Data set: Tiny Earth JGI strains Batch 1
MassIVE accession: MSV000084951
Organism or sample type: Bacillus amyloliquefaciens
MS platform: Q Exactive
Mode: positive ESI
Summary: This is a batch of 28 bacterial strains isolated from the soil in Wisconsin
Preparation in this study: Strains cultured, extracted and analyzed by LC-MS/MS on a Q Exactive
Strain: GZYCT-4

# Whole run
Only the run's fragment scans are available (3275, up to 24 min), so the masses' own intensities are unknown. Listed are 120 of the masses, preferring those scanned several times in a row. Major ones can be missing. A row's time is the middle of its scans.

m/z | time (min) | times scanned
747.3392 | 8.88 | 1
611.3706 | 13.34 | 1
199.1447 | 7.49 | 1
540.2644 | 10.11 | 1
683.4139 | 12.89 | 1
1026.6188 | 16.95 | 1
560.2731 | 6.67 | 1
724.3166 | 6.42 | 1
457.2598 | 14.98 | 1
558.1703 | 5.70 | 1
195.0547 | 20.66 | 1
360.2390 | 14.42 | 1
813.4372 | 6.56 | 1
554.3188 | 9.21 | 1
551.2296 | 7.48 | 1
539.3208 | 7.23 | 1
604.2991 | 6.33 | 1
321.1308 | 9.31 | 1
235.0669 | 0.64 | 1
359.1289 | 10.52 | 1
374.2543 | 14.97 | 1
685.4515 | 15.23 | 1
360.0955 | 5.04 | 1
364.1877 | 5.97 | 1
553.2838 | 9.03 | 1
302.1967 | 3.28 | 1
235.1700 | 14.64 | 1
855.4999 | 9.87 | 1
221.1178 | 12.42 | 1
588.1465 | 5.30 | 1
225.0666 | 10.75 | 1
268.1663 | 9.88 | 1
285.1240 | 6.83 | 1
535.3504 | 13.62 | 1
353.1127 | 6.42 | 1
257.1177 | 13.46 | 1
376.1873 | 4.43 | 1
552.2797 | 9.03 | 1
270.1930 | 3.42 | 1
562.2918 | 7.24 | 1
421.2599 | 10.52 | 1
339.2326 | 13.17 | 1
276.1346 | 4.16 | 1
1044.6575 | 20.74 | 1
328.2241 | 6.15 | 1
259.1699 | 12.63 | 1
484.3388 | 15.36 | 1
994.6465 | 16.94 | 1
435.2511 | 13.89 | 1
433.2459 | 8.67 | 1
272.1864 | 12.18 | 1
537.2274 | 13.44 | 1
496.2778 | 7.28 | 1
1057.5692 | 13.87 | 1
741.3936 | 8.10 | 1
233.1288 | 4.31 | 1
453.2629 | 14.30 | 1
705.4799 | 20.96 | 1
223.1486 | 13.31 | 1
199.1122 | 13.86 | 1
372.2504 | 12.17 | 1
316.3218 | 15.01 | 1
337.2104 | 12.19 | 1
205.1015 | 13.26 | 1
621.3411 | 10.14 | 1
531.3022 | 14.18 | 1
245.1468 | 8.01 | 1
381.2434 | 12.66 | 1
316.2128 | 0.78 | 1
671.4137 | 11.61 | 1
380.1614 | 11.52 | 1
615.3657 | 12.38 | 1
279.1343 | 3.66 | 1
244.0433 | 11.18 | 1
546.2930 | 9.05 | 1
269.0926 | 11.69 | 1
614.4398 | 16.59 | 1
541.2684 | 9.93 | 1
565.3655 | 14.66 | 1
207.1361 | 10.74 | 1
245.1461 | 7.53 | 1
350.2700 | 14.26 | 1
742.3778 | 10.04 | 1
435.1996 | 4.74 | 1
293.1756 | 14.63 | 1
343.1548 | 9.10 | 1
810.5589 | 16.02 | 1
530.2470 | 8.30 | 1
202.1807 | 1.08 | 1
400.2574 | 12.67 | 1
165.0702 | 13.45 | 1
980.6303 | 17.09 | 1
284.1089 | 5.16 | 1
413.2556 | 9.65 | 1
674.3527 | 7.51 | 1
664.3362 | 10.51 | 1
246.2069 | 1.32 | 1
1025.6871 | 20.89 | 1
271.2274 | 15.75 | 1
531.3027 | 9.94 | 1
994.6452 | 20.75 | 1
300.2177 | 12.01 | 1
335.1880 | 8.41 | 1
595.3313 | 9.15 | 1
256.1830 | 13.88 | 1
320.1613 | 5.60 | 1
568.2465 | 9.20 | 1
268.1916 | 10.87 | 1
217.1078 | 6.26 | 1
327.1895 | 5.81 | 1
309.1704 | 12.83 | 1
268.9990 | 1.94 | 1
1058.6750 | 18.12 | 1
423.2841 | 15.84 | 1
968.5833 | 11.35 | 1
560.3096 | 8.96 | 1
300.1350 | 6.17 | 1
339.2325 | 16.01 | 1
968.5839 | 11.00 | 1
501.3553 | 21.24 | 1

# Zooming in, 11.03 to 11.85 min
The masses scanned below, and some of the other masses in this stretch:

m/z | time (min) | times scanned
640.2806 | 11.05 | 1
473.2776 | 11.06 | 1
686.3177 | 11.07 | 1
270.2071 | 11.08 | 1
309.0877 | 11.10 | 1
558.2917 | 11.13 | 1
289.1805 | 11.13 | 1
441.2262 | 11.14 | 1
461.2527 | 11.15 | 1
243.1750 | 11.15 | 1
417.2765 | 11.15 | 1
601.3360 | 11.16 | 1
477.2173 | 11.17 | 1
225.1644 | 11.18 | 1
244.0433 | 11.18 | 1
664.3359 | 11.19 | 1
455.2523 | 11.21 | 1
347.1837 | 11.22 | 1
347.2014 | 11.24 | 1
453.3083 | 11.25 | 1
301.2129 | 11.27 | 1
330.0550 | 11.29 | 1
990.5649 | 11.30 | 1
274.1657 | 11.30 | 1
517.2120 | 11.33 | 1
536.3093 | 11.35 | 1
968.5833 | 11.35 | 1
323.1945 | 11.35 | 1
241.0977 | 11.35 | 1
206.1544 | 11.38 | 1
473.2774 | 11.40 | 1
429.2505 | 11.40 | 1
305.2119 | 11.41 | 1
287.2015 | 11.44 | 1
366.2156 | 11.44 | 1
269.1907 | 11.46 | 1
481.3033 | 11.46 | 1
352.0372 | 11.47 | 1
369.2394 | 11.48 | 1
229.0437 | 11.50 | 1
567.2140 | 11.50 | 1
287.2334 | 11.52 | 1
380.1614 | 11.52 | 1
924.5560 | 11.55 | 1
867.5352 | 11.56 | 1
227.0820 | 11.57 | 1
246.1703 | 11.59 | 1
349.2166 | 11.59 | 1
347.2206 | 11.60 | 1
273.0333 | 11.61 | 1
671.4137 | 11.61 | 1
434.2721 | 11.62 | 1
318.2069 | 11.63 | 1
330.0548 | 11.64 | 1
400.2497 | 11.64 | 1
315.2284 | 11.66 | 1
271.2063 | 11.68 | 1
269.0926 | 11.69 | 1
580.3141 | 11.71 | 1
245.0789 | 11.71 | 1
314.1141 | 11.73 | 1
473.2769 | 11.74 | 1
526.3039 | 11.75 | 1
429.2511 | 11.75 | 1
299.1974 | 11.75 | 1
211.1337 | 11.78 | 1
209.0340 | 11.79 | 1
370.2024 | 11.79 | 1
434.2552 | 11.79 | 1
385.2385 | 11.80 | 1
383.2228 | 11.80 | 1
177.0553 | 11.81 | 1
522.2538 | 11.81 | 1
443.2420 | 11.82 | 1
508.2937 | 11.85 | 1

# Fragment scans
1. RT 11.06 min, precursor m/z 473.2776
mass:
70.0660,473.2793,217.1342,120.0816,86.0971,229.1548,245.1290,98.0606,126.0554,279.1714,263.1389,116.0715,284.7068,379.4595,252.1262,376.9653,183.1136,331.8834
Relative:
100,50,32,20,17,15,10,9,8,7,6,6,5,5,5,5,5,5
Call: C25H37N4O5+; most likely C25H36N4O5 as [M+H]+. No structure assigned. Class: Polypeptides.
Assigned peaks:
  70.0660 C4H8N+
  86.0971 C5H12N+
  98.0606 C5H8NO+
  116.0715 C5H10NO2+
  120.0816 C8H10N+
  126.0554 C6H8NO2+
  183.1136 C9H15N2O2+
  217.1342 C13H17N2O+
  229.1548 C11H21N2O3+
  245.1290 C14H17N2O2+
  279.1714 C15H23N2O3+ (loss of C10H14N2O2)
  473.2793 C25H37N4O5+ (precursor)
Candidates for C25H36N4O5 [M+H]+, with the chance of each:
  CCC(C)C(NC(=O)C1CCCN1C(=O)C1CCCN1C(=O)C(N)Cc1ccccc1)C(=O)O (in silico) 0.06
  CC(C)CC(NC(=O)C1CCCN1C(=O)C1CCCN1C(=O)C(N)Cc1ccccc1)C(=O)O (in silico) 0.04
  something else 0.90

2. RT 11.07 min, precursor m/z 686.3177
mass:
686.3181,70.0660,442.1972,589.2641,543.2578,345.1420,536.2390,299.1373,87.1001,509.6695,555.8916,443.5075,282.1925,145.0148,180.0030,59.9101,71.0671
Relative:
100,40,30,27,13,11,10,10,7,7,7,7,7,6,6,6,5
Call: C35H45N5NaO8+; most likely C35H45N5O8 as [M+Na]+. No structure assigned. This ion alone may not settle the call.
Assigned peaks:
  70.0660 C4H8N+
  180.0030 C4H3N3NaO4+
  282.1925 C12H28NO6+
  299.1373 C15H20N2NaO3+
  345.1420 C13H21N4O7+
  442.1972 C21H29N3NaO6+
  536.2390 C27H35N3NaO7+ (loss of C8H10N2O)
  543.2578 C26H38N3NaO8+•
  589.2641 C30H38N4NaO7+ (loss of C5H7NO)
  686.3181 C35H45N5NaO8+ (precursor)

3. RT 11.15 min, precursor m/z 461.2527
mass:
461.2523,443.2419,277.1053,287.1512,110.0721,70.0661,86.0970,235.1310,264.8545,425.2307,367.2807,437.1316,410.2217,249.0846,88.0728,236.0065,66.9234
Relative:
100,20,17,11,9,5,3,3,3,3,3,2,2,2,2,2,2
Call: Losses from the precursor: H2O to 443.2419. Low-mass fragments fit 110.0721 C5H8N3+, 86.0970 C5H12N+. Often a marker: 110.0721 (histidine immonium), 86.0970 (leucine or isoleucine immonium); isomers are possible. Tentative formulas, best first: C22H33N6O5+ 0.11.

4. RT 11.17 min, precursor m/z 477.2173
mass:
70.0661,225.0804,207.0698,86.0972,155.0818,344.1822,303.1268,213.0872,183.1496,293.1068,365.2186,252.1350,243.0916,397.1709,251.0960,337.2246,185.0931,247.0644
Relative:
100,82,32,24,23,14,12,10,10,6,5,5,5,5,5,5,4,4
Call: Low-mass fragments fit 155.0818 C7H11N2O2+, 86.0972 C5H12N+. Often a marker: 86.0972 (leucine or isoleucine immonium); isomers are possible.

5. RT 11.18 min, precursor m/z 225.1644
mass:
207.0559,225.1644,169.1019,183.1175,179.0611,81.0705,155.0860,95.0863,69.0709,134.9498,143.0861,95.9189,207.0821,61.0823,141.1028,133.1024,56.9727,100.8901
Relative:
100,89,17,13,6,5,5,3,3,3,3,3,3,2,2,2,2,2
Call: Ion formula C17H21+; adduct and structure open. This ion alone may not settle the call.

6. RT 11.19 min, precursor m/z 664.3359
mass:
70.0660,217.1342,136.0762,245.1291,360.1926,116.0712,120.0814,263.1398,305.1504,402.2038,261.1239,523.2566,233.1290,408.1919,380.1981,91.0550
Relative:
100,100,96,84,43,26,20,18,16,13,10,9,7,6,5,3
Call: C35H46N5O8+; most likely C35H45N5O8 as [M+H]+. No structure assigned. Class: Carboxylic acids and derivatives.
Assigned peaks:
  70.0660 C4H8N+
  116.0712 C5H10NO2+
  120.0814 C8H10N+
  136.0762 C8H10NO+
  217.1342 C13H17N2O+
  233.1290 C13H17N2O2+
  245.1291 C14H17N2O2+
  261.1239 C14H17N2O3+
  263.1398 C14H19N2O3+
  305.1504 C16H21N2O4+
  360.1926 C19H26N3O4+
  380.1981 C22H26N3O3+
  402.2038 C21H28N3O5+
  523.2566 C28H35N4O6+ (loss of C7H11NO2)
Candidates for C35H45N5O8 [M+H]+, with the chance of each:
  CC(=O)NC(C(=O)NC(Cc1ccc(O)cc1)C(=O)N1CCCC1C(=O)NC(Cc1ccccc1)C(=O)N1CCCC1C(=O)O)C(C)C (in silico) 0.13
  something else 0.87

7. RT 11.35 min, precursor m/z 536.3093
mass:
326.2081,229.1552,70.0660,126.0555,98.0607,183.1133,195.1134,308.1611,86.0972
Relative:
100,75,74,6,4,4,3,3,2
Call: C26H42N5O7+; most likely C26H41N5O7 as [M+H]+. No structure assigned. Class: Polypeptides.
Assigned peaks:
  70.0660 C4H8N+
  126.0555 C6H8NO2+
  229.1552 C11H21N2O3+
  326.2081 C16H28N3O4+
Candidates for C26H41N5O7 [M+H]+, with the chance of each:
  CC(C)CC(NC(=O)C1CCCN1C(=O)C1CCCN1C(=O)C(NC(=O)C1CCC(=O)N1)C(C)C)C(=O)O (in silico) 0.08
  CCC(C)C(NC(=O)C1CCCN1C(=O)C1CCCN1C(=O)C(NC(=O)C1CCC(=O)N1)C(C)C)C(=O)O (in silico) 0.05
  something else 0.87

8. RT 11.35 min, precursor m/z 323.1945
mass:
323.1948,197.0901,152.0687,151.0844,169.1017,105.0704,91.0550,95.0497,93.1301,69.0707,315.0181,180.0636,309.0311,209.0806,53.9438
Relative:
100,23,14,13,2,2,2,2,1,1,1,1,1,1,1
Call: Best ion formula, uncertain: C15H28N2NaO4+. Class: Carboxylic acids and derivatives.
Assigned peaks:
  69.0707 C5H9+
  91.0550 C7H7+
  95.0497 C6H7O+
  105.0704 C8H9+
  151.0844 C6H12N2NaO+ (loss of C9H16O3)
  152.0687 C6H11NNaO2+ (loss of C9H17NO2)
  169.1017 C13H13+
  180.0636 C7H11NNaO3+ (loss of C8H17NO)
  197.0901 C7H14N2NaO3+ (loss of C8H14O)
  323.1948 C15H28N2NaO4+ (precursor)

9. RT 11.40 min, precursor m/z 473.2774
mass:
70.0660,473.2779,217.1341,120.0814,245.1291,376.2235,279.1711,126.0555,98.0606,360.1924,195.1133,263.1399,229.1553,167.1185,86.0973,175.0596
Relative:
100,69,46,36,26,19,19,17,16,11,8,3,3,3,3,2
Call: C25H37N4O5+; most likely C25H36N4O5 as [M+H]+. No structure assigned. Class: Polypeptides.
Assigned peaks:
  70.0660 C4H8N+
  98.0606 C5H8NO+
  120.0814 C8H10N+
  126.0555 C6H8NO2+
  195.1133 C10H15N2O2+
  217.1341 C13H17N2O+
  245.1291 C14H17N2O2+
  279.1711 C15H23N2O3+ (loss of C10H14N2O2)
  360.1924 C19H26N3O4+ (loss of C6H11NO)
  376.2235 C20H30N3O4+ (loss of C5H7NO)
  473.2779 C25H37N4O5+ (precursor)
Candidates for C25H36N4O5 [M+H]+, with the chance of each:
  CC(C)CC(NC(=O)C(Cc1ccccc1)NC(=O)C1CCCN1C(=O)C1CCCN1)C(=O)O (in silico) 0.16
  CCC(C)C(NC(=O)C(Cc1ccccc1)NC(=O)C1CCCN1C(=O)C1CCCN1)C(=O)O (in silico) 0.07
  something else 0.77

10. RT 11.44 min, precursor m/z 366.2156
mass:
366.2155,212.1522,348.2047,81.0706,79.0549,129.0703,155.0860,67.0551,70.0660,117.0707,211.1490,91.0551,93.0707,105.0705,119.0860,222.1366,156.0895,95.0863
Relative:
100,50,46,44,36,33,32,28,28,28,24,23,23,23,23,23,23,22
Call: Losses from the precursor: H2O to 348.2047. Low-mass fragments fit 155.0860 C12H11+, 129.0703 C10H9+, 119.0860 C9H11+, 117.0707 C9H9+, 105.0705 C8H9+, 95.0863 C7H11+, 93.0707 C7H9+, 91.0551 C7H7+, 81.0706 C6H9+, 79.0549 C6H7+. Often a marker: 91.0551 (benzyl or tropylium); isomers are possible.

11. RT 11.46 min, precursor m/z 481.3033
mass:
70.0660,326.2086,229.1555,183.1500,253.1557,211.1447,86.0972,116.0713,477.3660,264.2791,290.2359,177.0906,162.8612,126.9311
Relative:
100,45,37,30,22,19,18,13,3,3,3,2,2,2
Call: C24H41N4O6+; most likely C24H40N4O6 as [M+H]+. No structure assigned. Class: Polypeptides.
Assigned peaks:
  70.0660 C4H8N+
  86.0972 C5H12N+
  116.0713 C5H10NO2+
  183.1500 C10H19N2O+
  211.1447 C11H19N2O2+
  229.1555 C11H21N2O3+
  253.1557 C13H21N2O3+
  326.2086 C16H28N3O4+ (loss of C8H13NO2)

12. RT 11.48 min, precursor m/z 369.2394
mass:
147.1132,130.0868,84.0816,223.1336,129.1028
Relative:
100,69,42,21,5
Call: C19H33N2O5+; most likely C19H32N2O5 as [M+H]+. No structure assigned. Class: Carboxylic acids and derivatives.
Assigned peaks:
  84.0816 C5H10N+
  129.1028 C6H13N2O+
  130.0868 C6H12NO2+
  147.1132 C6H15N2O2+
  223.1336 C13H19O3+ (loss of C6H14N2O2)

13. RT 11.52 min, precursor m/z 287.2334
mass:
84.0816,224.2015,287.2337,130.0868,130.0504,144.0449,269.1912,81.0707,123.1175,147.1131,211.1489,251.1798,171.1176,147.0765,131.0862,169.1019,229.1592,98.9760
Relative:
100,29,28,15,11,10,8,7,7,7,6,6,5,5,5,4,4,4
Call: C15H31N2O3+; most likely C15H30N2O3 as [M+H]+. No structure assigned. Class: Carboxylic acids and derivatives.
Assigned peaks:
  81.0707 C6H9+
  84.0816 C5H10N+
  123.1175 C9H15+ (loss of C6H16N2O3)
  130.0504 C5H8NO3+ (loss of C10H23N)
  130.0868 C6H12NO2+ (loss of C9H19NO)
  131.0862 C10H11+
  147.0765 C5H11N2O3+ (loss of C10H20)
  147.1131 C6H15N2O2+ (loss of C9H16O)
  224.2015 C14H26NO+ (loss of CH5NO2)
  287.2337 C15H31N2O3+ (precursor)
Candidates for C15H30N2O3 [M+H]+, with the chance of each:
  2-amino-6-(nonanoylamino)hexanoic acid, CCCCCCCCC(=O)NCCCCC(N)C(=O)O (in silico) 0.10
  CC(C)CCCCCC(=O)NC(CCCCN)C(=O)O (in silico) 0.06
  Lys-C9:0, CCCCCCCCC(=O)NC(CCCCN)C(=O)O (in silico) 0.04
  something else 0.80

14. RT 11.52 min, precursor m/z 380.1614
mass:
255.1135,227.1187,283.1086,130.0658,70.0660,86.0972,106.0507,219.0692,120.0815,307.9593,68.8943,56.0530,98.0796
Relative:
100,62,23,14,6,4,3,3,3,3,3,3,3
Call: Ion formula C21H22N3O4+; adduct and structure open.
Assigned peaks:
  70.0660 C4H8N+
  130.0658 C9H8N+
  227.1187 C14H15N2O+ (loss of C7H7NO3)
  255.1135 C15H15N2O2+ (loss of C6H7NO2)
  283.1086 C16H15N2O3+ (loss of C5H7NO)

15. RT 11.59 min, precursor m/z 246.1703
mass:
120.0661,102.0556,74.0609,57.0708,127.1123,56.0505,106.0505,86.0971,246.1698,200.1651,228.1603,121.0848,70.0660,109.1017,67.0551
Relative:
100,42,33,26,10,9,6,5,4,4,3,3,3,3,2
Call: Ion formula C12H24NO4+; adduct and structure open. Class: Carboxylic acids and derivatives.
Assigned peaks:
  56.0505 C3H6N+ (loss of C9H18O4)
  57.0708 C4H9+ (loss of C8H15NO4)
  74.0609 C3H8NO+ (loss of C9H16O3)
  86.0971 C5H12N+ (loss of C7H12O4)
  102.0556 C4H8NO2+ (loss of C8H16O2)
  106.0505 C3H8NO3+ (loss of C9H16O)
  120.0661 C4H10NO3+ (loss of C8H14O)
  127.1123 C8H15O+ (loss of C4H9NO3)
  246.1698 C12H24NO4+ (precursor)

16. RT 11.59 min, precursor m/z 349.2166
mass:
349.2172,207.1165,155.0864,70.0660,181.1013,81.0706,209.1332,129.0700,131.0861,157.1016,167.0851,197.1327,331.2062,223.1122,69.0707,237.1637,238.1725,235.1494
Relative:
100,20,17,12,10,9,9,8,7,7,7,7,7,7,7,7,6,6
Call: Losses from the precursor: H2O to 331.2062. Low-mass fragments fit 157.1016 C12H13+, 155.0864 C12H11+, 131.0861 C10H11+, 129.0700 C10H9+, 81.0706 C6H9+.

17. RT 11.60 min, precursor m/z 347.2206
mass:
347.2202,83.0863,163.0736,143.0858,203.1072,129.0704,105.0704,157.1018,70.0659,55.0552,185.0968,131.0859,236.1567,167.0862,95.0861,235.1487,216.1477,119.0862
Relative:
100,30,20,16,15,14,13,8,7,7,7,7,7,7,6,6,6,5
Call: Low-mass fragments fit 157.1018 C12H13+, 143.0858 C11H11+, 131.0859 C10H11+, 129.0704 C10H9+, 119.0862 C9H11+, 105.0704 C8H9+, 95.0861 C7H11+, 83.0863 C6H11+.

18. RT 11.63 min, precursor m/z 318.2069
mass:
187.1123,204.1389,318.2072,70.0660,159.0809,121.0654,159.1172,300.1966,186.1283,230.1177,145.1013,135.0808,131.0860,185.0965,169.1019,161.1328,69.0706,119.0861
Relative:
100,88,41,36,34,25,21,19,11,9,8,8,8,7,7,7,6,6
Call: Ion formula C19H28NO3+; adduct and structure open.
Assigned peaks:
  69.0706 C5H9+
  70.0660 C4H8N+
  119.0861 C9H11+ (loss of C10H17NO3)
  121.0654 C8H9O+ (loss of C11H19NO2)
  131.0860 C10H11+ (loss of C9H17NO3)
  135.0808 C9H11O+ (loss of C10H17NO2)
  145.1013 C11H13+ (loss of C8H15NO3)
  159.0809 C11H11O+ (loss of C8H17NO2)
  159.1172 C12H15+ (loss of C7H13NO3)
  161.1328 C12H17+ (loss of C7H11NO3)
  169.1019 C13H13+ (loss of C6H15NO3)
  185.0965 C13H13O+ (loss of C6H15NO2)
  186.1283 C13H16N+ (loss of C6H12O3)
  187.1123 C13H15O+ (loss of C6H13NO2)
  204.1389 C13H18NO+ (loss of C6H10O2)
  230.1177 C14H16NO2+ (loss of C5H12O)
  300.1966 C19H26NO2+ (loss of H2O)
  318.2072 C19H28NO3+ (precursor)

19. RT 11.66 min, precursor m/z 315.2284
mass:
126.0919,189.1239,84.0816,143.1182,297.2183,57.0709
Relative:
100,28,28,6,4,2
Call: C16H31N2O4+; most likely C16H30N2O4 as [M+H]+. No structure assigned.
Assigned peaks:
  84.0816 C5H10N+
  126.0919 C7H12NO+ (loss of C9H19NO3)
  143.1182 C7H15N2O+ (loss of C9H16O3)
  189.1239 C8H17N2O3+ (loss of C8H14O)
  297.2183 C16H29N2O3+ (loss of H2O)
Candidates for C16H30N2O4 [M+H]+, with the chance of each:
  CCCCCCCC(=O)NC(CCCCNC(C)=O)C(=O)O (in silico) 0.20
  CCCCCCCC(=O)NCCCCC(NC(C)=O)C(=O)O (in silico) 0.04
  something else 0.76

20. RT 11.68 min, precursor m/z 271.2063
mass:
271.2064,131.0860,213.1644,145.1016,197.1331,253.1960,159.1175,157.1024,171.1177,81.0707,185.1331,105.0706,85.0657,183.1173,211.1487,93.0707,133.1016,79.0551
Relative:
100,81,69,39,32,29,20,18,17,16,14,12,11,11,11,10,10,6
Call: Ion formula C19H27O+; adduct and structure open. Class: Steroids and steroid derivatives.
Assigned peaks:
  79.0551 C6H7+ (loss of C13H20O)
  81.0707 C6H9+ (loss of C13H18O)
  85.0657 C5H9O+ (loss of C14H18)
  93.0707 C7H9+ (loss of C12H18O)
  105.0706 C8H9+ (loss of C11H18O)
  131.0860 C10H11+ (loss of C9H16O)
  133.1016 C10H13+ (loss of C9H14O)
  145.1016 C11H13+ (loss of C8H14O)
  157.1024 C12H13+ (loss of C7H14O)
  159.1175 C12H15+ (loss of C7H12O)
  171.1177 C13H15+ (loss of C6H12O)
  183.1173 C14H15+ (loss of C5H12O)
  185.1331 C14H17+ (loss of C5H10O)
  197.1331 C15H17+ (loss of C4H10O)
  211.1487 C16H19+ (loss of C3H8O)
  213.1644 C16H21+ (loss of C3H6O)
  253.1960 C19H25+ (loss of H2O)
  271.2064 C19H27O+ (precursor)

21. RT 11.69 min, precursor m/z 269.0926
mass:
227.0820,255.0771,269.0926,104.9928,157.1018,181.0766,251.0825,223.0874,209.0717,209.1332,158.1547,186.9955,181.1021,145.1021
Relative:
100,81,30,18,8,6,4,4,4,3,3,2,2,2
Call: Ion formula C15H13N2O3+; adduct and structure open. Class: Harmala alkaloids.
Assigned peaks:
  157.1018 C12H13+ (loss of C3N2O3)
  181.0766 C12H9N2+ (loss of C3H4O3)
  227.0820 C13H11N2O2+ (loss of C2H2O)
  251.0825 C15H11N2O2+ (loss of H2O)
  255.0771 C14H11N2O3+ (loss of CH2)
  269.0926 C15H13N2O3+ (precursor)

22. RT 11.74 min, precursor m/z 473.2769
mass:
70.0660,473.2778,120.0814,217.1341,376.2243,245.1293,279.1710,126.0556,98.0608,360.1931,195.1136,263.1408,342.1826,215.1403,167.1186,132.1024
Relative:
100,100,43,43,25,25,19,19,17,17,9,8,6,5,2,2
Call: C25H37N4O5+; most likely C25H36N4O5 as [M+H]+. No structure assigned. Class: Polypeptides.
Assigned peaks:
  70.0660 C4H8N+
  98.0608 C5H8NO+
  120.0814 C8H10N+
  126.0556 C6H8NO2+
  195.1136 C10H15N2O2+
  215.1403 C10H19N2O3+
  217.1341 C13H17N2O+
  245.1293 C14H17N2O2+
  263.1408 C14H19N2O3+
  279.1710 C15H23N2O3+ (loss of C10H14N2O2)
  342.1826 C19H24N3O3+ (loss of C6H13NO2)
  360.1931 C19H26N3O4+ (loss of C6H11NO)
  376.2243 C20H30N3O4+ (loss of C5H7NO)
  473.2778 C25H37N4O5+ (precursor)
Candidates for C25H36N4O5 [M+H]+, with the chance of each:
  CC(C)CC(NC(=O)C(Cc1ccccc1)NC(=O)C1CCCN1C(=O)C1CCCN1)C(=O)O (in silico) 0.16
  CCC(C)C(NC(=O)C(Cc1ccccc1)NC(=O)C1CCCN1C(=O)C1CCCN1)C(=O)O (in silico) 0.07
  something else 0.77

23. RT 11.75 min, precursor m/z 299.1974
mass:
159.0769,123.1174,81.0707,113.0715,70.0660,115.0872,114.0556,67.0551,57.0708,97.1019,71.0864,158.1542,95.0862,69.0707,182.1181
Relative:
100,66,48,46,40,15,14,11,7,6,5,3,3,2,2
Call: Ion formula C15H27N2O4+; adduct and structure open. Class: Carboxylic acids and derivatives.
Assigned peaks:
  57.0708 C4H9+
  67.0551 C5H7+
  70.0660 C4H8N+
  71.0864 C5H11+
  81.0707 C6H9+
  97.1019 C7H13+
  113.0715 C5H9N2O+ (loss of C10H18O3)
  114.0556 C5H8NO2+ (loss of C10H19NO2)
  115.0872 C5H11N2O+ (loss of C10H16O3)
  123.1174 C9H15+ (loss of C6H12N2O4)
  159.0769 C6H11N2O3+ (loss of C9H16O)

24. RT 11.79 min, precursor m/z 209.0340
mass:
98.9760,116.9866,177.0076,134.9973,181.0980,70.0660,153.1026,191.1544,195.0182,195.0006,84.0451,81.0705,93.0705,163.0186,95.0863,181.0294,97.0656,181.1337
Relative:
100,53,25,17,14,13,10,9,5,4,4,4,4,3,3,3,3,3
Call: Probably not a sample metabolite as such: calcium adduct ion, CaC5H13O6+.

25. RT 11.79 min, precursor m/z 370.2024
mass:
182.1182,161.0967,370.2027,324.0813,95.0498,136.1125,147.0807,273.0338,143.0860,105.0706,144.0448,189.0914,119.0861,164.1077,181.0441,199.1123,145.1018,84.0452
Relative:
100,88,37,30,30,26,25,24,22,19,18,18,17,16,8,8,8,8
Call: Ion formula C22H28NO4+; adduct and structure open.
Assigned peaks:
  84.0452 C4H6NO+
  95.0498 C6H7O+
  105.0706 C8H9+
  119.0861 C9H11+
  136.1125 C9H14N+
  143.0860 C11H11+
  144.0448 C9H6NO+
  145.1018 C11H13+
  147.0807 C10H11O+
  161.0967 C11H13O+
  164.1077 C10H14NO+
  182.1182 C10H16NO2+ (loss of C12H12O2)
  189.0914 C12H13O2+ (loss of C10H15NO2)
  199.1123 C14H15O+ (loss of C8H13NO3)
  370.2027 C22H28NO4+ (precursor)

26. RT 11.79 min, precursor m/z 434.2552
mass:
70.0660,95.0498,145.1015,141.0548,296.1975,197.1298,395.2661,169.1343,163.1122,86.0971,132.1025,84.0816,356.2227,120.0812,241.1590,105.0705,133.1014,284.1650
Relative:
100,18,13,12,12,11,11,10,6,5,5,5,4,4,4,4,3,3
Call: Best ion formula, uncertain: C24H36NO6+.
Assigned peaks:
  70.0660 C4H8N+
  84.0816 C5H10N+
  86.0971 C5H12N+
  95.0498 C6H7O+
  120.0812 C8H10N+
  132.1025 C6H14NO2+
  141.0548 C7H9O3+
  145.1015 C11H13+
  163.1122 C11H15O+
  356.2227 C22H30NO3+ (loss of C2H6O3)

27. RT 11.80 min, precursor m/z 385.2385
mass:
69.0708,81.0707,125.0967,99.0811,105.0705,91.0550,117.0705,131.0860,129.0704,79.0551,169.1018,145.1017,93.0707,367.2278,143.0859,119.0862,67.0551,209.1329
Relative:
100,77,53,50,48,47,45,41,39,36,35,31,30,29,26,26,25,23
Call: Ion formula C24H33O4+; adduct and structure open.
Assigned peaks:
  67.0551 C5H7+
  69.0708 C5H9+
  79.0551 C6H7+
  81.0707 C6H9+
  91.0550 C7H7+
  93.0707 C7H9+
  99.0811 C6H11O+
  105.0705 C8H9+
  117.0705 C9H9+
  119.0862 C9H11+
  125.0967 C8H13O+
  129.0704 C10H9+
  131.0860 C10H11+
  143.0859 C11H11+
  145.1017 C11H13+
  169.1018 C13H13+
  209.1329 C16H17+ (loss of C8H16O4)
  367.2278 C24H31O3+ (loss of H2O)

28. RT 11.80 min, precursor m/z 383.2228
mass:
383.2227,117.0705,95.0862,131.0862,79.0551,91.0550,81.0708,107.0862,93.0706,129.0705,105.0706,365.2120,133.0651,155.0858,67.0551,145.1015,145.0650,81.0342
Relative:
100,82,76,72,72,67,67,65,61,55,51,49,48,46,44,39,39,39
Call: Losses from the precursor: H2O to 365.2120. Low-mass fragments fit 155.0858 C12H11+, 145.1015 C11H13+, 145.0650 C10H9O+, 131.0862 C10H11+, 129.0705 C10H9+, 117.0705 C9H9+, 107.0862 C8H11+, 105.0706 C8H9+, 95.0862 C7H11+, 93.0706 C7H9+, 91.0550 C7H7+, 81.0342 C5H5O+. Often a marker: 91.0550 (benzyl or tropylium); isomers are possible.

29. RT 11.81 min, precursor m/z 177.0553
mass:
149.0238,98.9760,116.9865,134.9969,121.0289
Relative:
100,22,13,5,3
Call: Tentatively Monoethyl phthalate, CCOC(=O)c1ccccc1C(=O)O (C10H10O4, [M+H-H2O]+).
Assigned peaks:
  149.0238 C8H5O3+ (loss of C2H4)
Candidates for C10H10O4 [M+H-H2O]+, with the chance of each:
  Monoethyl phthalate, CCOC(=O)c1ccccc1C(=O)O 0.60
  something else 0.40

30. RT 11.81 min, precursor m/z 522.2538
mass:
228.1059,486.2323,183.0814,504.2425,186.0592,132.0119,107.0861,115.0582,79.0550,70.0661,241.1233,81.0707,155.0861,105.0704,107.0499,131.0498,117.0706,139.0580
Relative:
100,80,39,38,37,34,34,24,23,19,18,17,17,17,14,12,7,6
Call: Ion formula C27H40NO7S+; adduct and structure open.
Assigned peaks:
  70.0661 C4H8N+
  79.0550 C6H7+
  81.0707 C6H9+
  105.0704 C8H9+
  107.0499 C7H7O+
  107.0861 C8H11+
  115.0582 C6H11S+
  117.0706 C9H9+
  131.0498 C9H7O+
  132.0119 C4H6NO2S+
  139.0580 C8H11S+
  155.0861 C12H11+
  183.0814 C13H11O+
  186.0592 C8H12NO2S+
  228.1059 C11H18NO2S+
  241.1233 C16H17O2+
  486.2323 C27H36NO5S+ (loss of 2 H2O)
  504.2425 C27H38NO6S+ (loss of H2O)

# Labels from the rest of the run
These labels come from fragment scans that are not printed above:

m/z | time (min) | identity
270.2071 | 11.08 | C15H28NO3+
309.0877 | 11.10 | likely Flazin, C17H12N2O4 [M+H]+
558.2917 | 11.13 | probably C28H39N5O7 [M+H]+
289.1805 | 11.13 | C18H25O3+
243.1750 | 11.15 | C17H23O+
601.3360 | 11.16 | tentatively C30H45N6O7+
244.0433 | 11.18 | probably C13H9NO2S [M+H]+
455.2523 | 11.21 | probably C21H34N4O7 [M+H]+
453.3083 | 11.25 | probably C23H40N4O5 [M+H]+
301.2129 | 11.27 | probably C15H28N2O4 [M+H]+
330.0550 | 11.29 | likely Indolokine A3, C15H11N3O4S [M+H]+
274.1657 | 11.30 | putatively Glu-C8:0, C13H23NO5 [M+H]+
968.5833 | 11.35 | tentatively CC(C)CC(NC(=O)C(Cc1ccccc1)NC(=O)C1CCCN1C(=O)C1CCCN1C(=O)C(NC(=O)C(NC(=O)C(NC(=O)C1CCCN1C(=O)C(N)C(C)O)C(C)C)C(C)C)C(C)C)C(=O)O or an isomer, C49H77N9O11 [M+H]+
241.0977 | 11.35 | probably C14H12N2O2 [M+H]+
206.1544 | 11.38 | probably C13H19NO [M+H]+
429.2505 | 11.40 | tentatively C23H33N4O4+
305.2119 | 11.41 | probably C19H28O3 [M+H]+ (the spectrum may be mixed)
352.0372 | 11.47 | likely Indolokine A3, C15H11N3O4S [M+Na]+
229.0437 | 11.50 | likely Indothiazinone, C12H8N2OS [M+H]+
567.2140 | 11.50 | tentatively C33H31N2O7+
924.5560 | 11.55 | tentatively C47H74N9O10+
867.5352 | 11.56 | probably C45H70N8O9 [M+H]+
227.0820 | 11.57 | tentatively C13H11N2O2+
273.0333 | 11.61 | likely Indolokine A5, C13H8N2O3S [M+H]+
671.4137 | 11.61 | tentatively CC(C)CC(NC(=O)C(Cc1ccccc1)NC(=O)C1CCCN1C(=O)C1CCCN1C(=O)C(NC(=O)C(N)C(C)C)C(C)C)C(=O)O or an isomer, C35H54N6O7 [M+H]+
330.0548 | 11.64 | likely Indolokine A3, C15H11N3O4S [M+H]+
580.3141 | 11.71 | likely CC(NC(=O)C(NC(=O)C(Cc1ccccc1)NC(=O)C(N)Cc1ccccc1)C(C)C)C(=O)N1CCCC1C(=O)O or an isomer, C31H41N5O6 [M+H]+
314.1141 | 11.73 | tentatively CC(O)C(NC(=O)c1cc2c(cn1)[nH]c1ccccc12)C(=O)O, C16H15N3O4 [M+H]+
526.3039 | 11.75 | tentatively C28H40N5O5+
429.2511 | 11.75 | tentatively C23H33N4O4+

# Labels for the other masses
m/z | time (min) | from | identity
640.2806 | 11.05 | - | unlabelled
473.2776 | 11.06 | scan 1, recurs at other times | probably C25H36N4O5 [M+H]+ (perhaps background, or a peak's tail)
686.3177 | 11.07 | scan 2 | probably C35H45N5O8 [M+Na]+
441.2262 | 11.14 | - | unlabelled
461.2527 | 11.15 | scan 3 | unlabelled
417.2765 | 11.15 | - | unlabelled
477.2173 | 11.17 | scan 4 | unlabelled
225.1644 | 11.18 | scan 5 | probably C17H21+
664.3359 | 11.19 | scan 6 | probably C35H45N5O8 [M+H]+
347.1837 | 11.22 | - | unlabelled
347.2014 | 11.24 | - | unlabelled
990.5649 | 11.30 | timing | probably [M+Na]+ of the molecule that gives 968.5833 (C49H77N9O11)
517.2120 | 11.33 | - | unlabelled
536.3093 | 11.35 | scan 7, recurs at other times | probably C26H41N5O7 [M+H]+ (perhaps background, or a peak's tail)
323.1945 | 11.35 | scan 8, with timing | probably [M+Na]+ of the molecule that gives 301.2129 (C15H28N2O4)
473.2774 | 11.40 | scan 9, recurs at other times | probably C25H36N4O5 [M+H]+ (perhaps background, or a peak's tail)
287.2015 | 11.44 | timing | probably [M+H-H2O]+ of the molecule that gives 305.2119 (C19H28O3)
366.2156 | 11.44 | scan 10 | unlabelled
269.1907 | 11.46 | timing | probably [M+H-2H2O]+ of the molecule that gives 305.2119 (C19H28O3)
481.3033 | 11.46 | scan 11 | probably C24H40N4O6 [M+H]+
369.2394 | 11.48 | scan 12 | probably C19H32N2O5 [M+H]+
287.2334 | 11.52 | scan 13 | probably C15H30N2O3 [M+H]+
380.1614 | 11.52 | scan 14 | C21H22N3O4+
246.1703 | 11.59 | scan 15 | C12H24NO4+
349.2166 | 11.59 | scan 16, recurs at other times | unlabelled (perhaps background, or a peak's tail)
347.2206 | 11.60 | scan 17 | unlabelled
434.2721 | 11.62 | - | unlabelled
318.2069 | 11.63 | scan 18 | C19H28NO3+
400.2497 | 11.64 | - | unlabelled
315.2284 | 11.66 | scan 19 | probably C16H30N2O4 [M+H]+
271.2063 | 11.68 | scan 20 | C19H27O+
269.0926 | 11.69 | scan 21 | C15H13N2O3+
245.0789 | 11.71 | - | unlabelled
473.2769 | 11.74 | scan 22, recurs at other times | probably C25H36N4O5 [M+H]+ (perhaps background, or a peak's tail)
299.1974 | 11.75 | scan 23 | C15H27N2O4+
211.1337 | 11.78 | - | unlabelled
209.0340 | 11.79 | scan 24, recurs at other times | probably a calcium adduct ion (perhaps background, or a peak's tail)
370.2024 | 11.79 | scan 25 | C22H28NO4+
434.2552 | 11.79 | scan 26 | tentatively C24H36NO6+
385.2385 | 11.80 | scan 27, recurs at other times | C24H33O4+ (perhaps background, or a peak's tail)
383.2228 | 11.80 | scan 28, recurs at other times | unlabelled (perhaps background, or a peak's tail)
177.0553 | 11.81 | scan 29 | tentatively Monoethyl phthalate, C10H10O4 [M+H-H2O]+, usually a lab contaminant
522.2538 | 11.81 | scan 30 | C27H40NO7S+
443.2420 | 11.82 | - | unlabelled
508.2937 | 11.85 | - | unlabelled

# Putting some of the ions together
- At 11.27 min, 2 masses probably come from one molecule, C15H28N2O4: 301.2129 [M+H]+ and 323.1945 [M+Na]+.
- At 11.35 min, 2 masses probably come from one molecule, tentatively CC(C)CC(NC(=O)C(Cc1ccccc1)NC(=O)C1CCCN1C(=O)C1CCCN1C(=O)C(NC(=O)C(NC(=O)C(NC(=O)C1CCCN1C(=O)C(N)C(C)O)C(C)C)C(C)C)C(C)C)C(=O)O or an isomer (C49H77N9O11): 968.5833 [M+H]+ and 990.5649 [M+Na]+.
- At 11.41 min, 3 masses probably come from one molecule, C19H28O3: 305.2119 [M+H]+, 287.2015 [M+H-H2O]+ and 269.1907 [M+H-2H2O]+.